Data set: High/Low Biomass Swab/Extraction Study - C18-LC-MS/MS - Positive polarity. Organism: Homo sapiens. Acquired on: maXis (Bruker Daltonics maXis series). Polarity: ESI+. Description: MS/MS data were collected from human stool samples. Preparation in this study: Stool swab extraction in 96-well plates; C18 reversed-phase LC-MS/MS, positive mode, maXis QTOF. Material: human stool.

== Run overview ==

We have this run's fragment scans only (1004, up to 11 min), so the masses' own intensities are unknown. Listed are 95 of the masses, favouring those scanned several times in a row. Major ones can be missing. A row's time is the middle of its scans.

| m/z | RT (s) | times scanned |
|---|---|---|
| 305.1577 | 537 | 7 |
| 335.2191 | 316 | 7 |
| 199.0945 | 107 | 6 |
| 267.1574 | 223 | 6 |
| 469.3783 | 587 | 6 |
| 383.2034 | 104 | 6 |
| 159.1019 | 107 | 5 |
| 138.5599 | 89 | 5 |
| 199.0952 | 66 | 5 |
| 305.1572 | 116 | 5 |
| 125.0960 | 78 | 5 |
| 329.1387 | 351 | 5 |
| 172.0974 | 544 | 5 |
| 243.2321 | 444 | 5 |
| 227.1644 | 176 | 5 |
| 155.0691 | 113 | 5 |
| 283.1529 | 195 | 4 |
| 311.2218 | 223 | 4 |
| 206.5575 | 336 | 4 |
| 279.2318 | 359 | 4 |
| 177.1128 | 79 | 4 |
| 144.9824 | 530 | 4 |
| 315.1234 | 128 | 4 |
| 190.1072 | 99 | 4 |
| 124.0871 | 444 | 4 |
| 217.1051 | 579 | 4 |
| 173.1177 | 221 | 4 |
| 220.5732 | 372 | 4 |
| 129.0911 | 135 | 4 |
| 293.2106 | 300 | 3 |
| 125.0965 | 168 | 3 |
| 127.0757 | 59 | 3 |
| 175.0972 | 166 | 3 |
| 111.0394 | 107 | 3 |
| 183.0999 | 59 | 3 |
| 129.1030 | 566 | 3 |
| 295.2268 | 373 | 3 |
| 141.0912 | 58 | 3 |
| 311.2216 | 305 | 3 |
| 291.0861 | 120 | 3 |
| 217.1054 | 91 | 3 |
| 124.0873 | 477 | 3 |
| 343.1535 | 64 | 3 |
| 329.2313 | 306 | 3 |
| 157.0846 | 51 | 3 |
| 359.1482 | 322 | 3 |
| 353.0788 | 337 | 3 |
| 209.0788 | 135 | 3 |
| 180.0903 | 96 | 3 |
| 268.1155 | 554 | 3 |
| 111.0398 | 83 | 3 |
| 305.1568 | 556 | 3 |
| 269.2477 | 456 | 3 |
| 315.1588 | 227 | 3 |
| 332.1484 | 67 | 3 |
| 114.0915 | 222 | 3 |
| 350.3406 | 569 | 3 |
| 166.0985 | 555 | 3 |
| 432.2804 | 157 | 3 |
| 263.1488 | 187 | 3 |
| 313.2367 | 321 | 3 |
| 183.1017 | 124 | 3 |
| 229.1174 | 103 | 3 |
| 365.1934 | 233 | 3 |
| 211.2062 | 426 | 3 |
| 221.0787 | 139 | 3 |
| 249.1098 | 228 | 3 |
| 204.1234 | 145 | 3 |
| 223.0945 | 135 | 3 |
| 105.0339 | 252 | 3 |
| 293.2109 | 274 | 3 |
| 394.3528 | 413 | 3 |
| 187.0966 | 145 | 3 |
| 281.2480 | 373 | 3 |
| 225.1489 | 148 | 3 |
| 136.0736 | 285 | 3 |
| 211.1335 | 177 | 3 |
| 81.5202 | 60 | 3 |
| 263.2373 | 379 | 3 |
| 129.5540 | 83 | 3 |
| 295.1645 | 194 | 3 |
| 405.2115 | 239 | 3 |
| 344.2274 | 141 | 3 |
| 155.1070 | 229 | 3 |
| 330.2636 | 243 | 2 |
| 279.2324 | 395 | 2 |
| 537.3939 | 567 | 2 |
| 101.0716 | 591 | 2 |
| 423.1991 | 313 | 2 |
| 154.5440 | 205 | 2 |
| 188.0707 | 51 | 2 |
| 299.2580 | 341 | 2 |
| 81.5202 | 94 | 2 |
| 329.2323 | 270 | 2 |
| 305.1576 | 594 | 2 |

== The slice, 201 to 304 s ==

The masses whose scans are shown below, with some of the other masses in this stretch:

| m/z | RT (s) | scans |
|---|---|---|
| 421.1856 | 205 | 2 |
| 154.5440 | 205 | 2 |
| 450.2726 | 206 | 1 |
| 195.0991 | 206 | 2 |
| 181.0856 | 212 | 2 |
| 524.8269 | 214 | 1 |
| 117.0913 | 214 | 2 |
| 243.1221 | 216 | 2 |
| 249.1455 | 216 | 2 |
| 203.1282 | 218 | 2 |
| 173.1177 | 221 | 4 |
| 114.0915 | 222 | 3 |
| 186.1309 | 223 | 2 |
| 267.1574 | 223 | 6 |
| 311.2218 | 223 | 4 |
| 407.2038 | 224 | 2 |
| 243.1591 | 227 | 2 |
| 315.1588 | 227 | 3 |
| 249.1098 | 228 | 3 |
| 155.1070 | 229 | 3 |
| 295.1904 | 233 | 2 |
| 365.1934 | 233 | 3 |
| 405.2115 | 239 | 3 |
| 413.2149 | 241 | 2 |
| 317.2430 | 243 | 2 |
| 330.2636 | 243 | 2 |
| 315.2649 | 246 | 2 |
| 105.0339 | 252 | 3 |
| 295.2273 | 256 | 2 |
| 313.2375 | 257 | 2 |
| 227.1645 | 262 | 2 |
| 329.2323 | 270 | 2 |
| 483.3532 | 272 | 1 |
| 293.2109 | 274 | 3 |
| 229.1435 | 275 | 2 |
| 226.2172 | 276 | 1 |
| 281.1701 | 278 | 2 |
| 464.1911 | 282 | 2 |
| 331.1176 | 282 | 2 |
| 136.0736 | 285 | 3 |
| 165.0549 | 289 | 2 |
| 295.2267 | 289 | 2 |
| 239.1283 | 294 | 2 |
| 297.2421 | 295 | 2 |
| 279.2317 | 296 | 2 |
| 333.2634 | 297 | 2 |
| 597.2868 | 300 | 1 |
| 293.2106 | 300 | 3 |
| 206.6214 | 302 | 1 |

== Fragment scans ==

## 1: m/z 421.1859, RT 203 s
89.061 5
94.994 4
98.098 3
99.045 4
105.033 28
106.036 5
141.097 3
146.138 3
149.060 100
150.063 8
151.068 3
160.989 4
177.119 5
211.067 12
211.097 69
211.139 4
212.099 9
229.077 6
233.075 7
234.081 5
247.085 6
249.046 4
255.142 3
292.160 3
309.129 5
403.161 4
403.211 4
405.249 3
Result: Likely 2-(2-Hydroxyethoxy)ethyl benzoate, O=C(OCCOCCO)c1ccccc1 (C11H14O4, [2M+H]+). Class: Benzene and substituted derivatives. Another ion of the same compound would help confirm this.
Assigned peaks: 89.061 = C4H9O2+ (*CCOCCO); 99.045 = C5H7O2+; 105.033 = C7H5O+ benzoyl; 149.060 = C9H9O2+ (*CCOC(=O)c1ccccc1); 211.097 = C11H15O4+

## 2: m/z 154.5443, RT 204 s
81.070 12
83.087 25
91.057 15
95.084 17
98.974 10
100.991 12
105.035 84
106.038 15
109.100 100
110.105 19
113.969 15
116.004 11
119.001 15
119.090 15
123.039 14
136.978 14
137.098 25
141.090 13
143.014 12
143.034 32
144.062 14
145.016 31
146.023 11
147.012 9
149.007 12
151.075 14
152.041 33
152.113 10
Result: No annotation.

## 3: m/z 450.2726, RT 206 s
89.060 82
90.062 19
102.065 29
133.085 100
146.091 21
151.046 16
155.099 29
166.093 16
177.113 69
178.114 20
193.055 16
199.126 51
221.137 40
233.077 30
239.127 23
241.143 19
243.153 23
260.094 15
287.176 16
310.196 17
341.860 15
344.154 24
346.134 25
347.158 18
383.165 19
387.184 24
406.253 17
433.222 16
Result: By mass alone: 102.065 C3H8N3O+, 89.060 C4H9O2+.

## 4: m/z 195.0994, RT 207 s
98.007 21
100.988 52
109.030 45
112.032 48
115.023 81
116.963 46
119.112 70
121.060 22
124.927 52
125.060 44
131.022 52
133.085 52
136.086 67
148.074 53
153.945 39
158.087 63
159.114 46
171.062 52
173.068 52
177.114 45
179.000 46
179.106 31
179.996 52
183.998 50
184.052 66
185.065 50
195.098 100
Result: Composition C9H16NaO3+; not identified further. Another ion of the same compound would help confirm this. Some main peaks are unassigned, so the spectrum may be mixed.

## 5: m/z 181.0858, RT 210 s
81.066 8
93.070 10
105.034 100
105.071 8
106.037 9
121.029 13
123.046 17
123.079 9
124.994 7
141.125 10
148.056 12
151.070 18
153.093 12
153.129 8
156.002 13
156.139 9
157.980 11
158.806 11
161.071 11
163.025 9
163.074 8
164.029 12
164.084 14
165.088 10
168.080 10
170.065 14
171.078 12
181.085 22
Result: Likely formula C10H12O3 ([M+H]+, ion C10H13O3+).

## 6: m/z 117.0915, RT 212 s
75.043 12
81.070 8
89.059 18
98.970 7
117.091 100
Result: Likely formula C6H12O2 ([M+H]+, ion C6H13O2+).
Chance of each structure for C6H12O2 [M+H]+: Butyl acetate, CCCCOC(C)=O, p=0.25; Methyl pentanoate, CCCCC(=O)OC, p=0.21; 2-methyl-3-propan-2-yloxyoxirane, CC(C)OC1OC1C, p=0.08; 3-propoxyoxetane, CCCOC1COC1, p=0.03; other, p=0.43
Assigned peaks: 75.043 = C3H7O2+ loss of C3H6; 81.070 = C6H9+ loss of 2 H2O; 89.059 = C4H9O2+ loss of C2H4; 117.091 = precursor

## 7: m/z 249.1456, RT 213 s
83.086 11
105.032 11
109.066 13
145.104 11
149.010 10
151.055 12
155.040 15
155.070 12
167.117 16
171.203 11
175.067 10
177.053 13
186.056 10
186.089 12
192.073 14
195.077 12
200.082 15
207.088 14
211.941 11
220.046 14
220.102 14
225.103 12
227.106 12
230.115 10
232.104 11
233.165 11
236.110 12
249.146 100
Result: Composition C13H22NaO3+; not identified further. Another ion of the same compound would help confirm this. Some main peaks are unassigned, so the spectrum may be mixed.

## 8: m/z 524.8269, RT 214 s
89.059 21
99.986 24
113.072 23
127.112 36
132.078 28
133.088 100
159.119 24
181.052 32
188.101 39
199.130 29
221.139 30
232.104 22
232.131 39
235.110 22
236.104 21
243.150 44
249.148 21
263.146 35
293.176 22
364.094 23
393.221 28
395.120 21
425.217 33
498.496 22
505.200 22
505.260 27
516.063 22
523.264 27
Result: By mass alone: 113.072 C5H9N2O+, 89.059 C4H9O2+.

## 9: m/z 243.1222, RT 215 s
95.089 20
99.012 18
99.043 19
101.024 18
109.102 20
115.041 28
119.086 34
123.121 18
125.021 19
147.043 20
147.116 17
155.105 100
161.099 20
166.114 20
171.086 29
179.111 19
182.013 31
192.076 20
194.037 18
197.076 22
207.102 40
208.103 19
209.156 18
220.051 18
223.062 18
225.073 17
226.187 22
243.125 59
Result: Tentative composition C12H19O5+. A better scan would help confirm this. Some main peaks are unassigned, so the spectrum may be mixed.

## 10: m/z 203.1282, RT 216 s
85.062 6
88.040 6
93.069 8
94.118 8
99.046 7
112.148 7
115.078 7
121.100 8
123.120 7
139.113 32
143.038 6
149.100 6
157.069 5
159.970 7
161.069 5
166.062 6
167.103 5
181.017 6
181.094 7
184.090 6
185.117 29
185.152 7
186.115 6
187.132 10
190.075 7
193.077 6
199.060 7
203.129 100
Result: Composition C10H19O4+; not identified further.

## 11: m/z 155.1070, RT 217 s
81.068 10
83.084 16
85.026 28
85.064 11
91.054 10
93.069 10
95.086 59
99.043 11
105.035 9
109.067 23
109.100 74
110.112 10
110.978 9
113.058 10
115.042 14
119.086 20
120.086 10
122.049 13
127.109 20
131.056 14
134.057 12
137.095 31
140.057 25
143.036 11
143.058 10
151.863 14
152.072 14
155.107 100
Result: Composition C9H15O2+; not identified further.

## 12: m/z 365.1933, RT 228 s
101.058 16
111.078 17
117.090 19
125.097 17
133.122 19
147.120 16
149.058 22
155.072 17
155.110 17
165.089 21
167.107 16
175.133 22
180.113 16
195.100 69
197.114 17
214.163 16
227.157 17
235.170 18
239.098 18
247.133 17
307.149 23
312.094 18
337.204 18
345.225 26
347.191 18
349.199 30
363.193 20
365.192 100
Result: By mass alone: 133.122 C7H17O2+, 125.097 C8H13O+.

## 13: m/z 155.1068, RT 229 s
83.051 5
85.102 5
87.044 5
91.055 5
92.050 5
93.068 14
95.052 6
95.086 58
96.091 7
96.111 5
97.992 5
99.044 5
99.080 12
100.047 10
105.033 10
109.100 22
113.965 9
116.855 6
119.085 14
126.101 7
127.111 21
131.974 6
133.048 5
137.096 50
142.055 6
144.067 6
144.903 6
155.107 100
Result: Composition C9H15O2+; not identified further.
Assigned peaks: 85.102 = C6H13+ loss of C3H2O2; 87.044 = C4H7O2+ loss of C5H8; 91.055 = C7H7+; 95.086 = C7H11+ loss of C2H4O2; 99.044 = C5H7O2+ loss of C4H8; 99.080 = C6H11O+ loss of C3H4O; 109.100 = C8H13+ loss of CH2O2; 119.085 = C9H11+ loss of 2 H2O; 127.111 = C8H15O+ loss of CO; 137.096 = C9H13O+ loss of H2O; 155.107 = precursor

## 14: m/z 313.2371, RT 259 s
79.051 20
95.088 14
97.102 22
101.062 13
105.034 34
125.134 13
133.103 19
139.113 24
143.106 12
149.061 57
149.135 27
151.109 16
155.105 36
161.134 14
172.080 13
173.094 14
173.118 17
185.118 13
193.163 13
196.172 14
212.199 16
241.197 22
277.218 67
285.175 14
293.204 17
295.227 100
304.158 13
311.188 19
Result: Composition C18H33O4+; not identified further.
Assigned peaks: 97.102 = C7H13+; 105.034 = C7H5O+; 125.134 = C9H17+; 139.113 = C9H15O+; 143.106 = C8H15O2+; 149.061 = C9H9O2+; 161.134 = C12H17+; 173.118 = C9H17O3+; 185.118 = C10H17O3+; 241.197 = C18H25+; 277.218 = C18H29O2+ loss of 2 H2O; 295.227 = C18H31O3+ loss of H2O

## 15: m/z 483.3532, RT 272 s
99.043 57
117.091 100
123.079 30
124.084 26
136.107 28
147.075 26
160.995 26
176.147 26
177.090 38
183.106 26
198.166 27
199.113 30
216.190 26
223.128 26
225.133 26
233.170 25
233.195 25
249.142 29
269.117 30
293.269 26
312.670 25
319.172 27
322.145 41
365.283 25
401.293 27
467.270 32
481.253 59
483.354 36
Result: Tentative composition C24H51O9+. A better scan would help confirm this. Some main peaks are unassigned, so the spectrum may be mixed.

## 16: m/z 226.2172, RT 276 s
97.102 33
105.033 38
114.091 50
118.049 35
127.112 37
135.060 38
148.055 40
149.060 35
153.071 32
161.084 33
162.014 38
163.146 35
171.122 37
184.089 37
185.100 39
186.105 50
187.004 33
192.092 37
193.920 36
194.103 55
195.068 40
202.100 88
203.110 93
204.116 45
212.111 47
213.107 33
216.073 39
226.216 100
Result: Tentative composition C14H28NO+. Possibly formed in the source. Some main peaks are unassigned, so the spectrum may be mixed.

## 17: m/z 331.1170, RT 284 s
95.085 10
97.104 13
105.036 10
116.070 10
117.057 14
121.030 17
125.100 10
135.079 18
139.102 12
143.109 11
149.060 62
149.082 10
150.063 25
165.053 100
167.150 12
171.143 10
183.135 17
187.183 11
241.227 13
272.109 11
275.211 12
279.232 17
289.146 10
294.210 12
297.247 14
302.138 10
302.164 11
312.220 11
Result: Composition C18H19O6+; not identified further. A better scan would help confirm this. Some main peaks are unassigned, so the spectrum may be mixed.

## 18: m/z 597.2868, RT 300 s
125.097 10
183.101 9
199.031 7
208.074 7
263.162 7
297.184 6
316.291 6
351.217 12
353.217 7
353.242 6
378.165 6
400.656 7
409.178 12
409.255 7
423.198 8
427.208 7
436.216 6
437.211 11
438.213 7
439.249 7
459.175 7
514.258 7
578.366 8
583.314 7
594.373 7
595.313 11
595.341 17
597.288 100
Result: Tentative composition C28H46NaO12+. Another ion of the same compound would help confirm this.
Assigned peaks: 125.097 = C8H13O+; 353.217 = C16H33O8+; 409.255 = C21H38NaO6+; 437.211 = C21H34NaO8+; 597.288 = precursor

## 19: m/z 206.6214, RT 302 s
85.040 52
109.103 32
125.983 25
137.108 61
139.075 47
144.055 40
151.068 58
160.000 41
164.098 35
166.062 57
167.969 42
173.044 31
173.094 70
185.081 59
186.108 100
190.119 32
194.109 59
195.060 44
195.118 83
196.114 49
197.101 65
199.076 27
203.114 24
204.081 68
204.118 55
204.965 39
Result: Not annotated.

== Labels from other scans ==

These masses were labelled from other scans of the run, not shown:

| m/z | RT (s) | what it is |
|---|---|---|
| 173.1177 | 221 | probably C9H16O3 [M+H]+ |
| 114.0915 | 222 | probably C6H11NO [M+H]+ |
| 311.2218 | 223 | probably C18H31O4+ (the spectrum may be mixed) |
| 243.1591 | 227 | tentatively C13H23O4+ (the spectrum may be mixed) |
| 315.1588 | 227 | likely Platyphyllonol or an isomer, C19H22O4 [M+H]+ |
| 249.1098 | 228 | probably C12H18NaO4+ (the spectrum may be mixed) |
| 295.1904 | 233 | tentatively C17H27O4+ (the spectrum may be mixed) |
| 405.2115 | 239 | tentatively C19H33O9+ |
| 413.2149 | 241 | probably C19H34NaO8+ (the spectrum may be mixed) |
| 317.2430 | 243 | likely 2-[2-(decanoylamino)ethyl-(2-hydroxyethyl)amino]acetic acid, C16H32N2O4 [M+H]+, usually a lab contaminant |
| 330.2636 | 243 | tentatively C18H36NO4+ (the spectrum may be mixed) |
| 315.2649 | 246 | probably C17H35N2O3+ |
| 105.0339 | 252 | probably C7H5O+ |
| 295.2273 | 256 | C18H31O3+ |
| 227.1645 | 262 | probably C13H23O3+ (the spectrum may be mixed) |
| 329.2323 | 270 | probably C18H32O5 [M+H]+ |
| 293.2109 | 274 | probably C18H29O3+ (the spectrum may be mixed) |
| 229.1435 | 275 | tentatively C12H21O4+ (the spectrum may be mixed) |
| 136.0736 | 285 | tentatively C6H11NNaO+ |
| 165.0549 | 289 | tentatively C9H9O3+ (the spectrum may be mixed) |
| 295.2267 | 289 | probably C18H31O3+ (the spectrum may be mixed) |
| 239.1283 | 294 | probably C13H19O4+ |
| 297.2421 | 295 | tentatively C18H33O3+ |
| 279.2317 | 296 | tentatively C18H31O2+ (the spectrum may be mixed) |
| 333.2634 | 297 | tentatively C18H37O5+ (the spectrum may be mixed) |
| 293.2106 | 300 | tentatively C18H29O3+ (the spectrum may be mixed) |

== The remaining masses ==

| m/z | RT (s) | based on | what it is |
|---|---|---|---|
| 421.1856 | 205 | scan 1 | likely 2-(2-Hydroxyethoxy)ethyl benzoate, C11H14O4 [2M+H]+, usually a lab contaminant |
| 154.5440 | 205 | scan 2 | unknown |
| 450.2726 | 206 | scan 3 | unknown |
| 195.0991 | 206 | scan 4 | probably C9H16NaO3+ (the spectrum may be mixed) |
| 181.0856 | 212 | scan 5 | probably C10H12O3 [M+H]+ |
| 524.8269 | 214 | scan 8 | unknown |
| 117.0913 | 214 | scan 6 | probably C6H12O2 [M+H]+ |
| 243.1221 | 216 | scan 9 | tentatively C12H19O5+ (the spectrum may be mixed) |
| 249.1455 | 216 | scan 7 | probably C13H22NaO3+ (the spectrum may be mixed) |
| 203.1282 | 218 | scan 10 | probably C10H19O4+ |
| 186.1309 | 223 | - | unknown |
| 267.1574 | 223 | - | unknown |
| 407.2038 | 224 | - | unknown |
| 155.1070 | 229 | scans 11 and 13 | probably C9H15O2+ |
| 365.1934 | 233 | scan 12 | unknown |
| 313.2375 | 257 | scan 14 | C18H33O4+ |
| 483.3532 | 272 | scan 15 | tentatively C24H51O9+ (the spectrum may be mixed) |
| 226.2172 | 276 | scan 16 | tentatively C14H28NO+ (the spectrum may be mixed) |
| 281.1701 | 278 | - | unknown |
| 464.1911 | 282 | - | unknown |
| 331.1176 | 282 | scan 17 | probably C18H19O6+ (the spectrum may be mixed) |
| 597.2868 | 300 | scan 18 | tentatively C28H46NaO12+ |
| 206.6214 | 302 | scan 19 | unknown |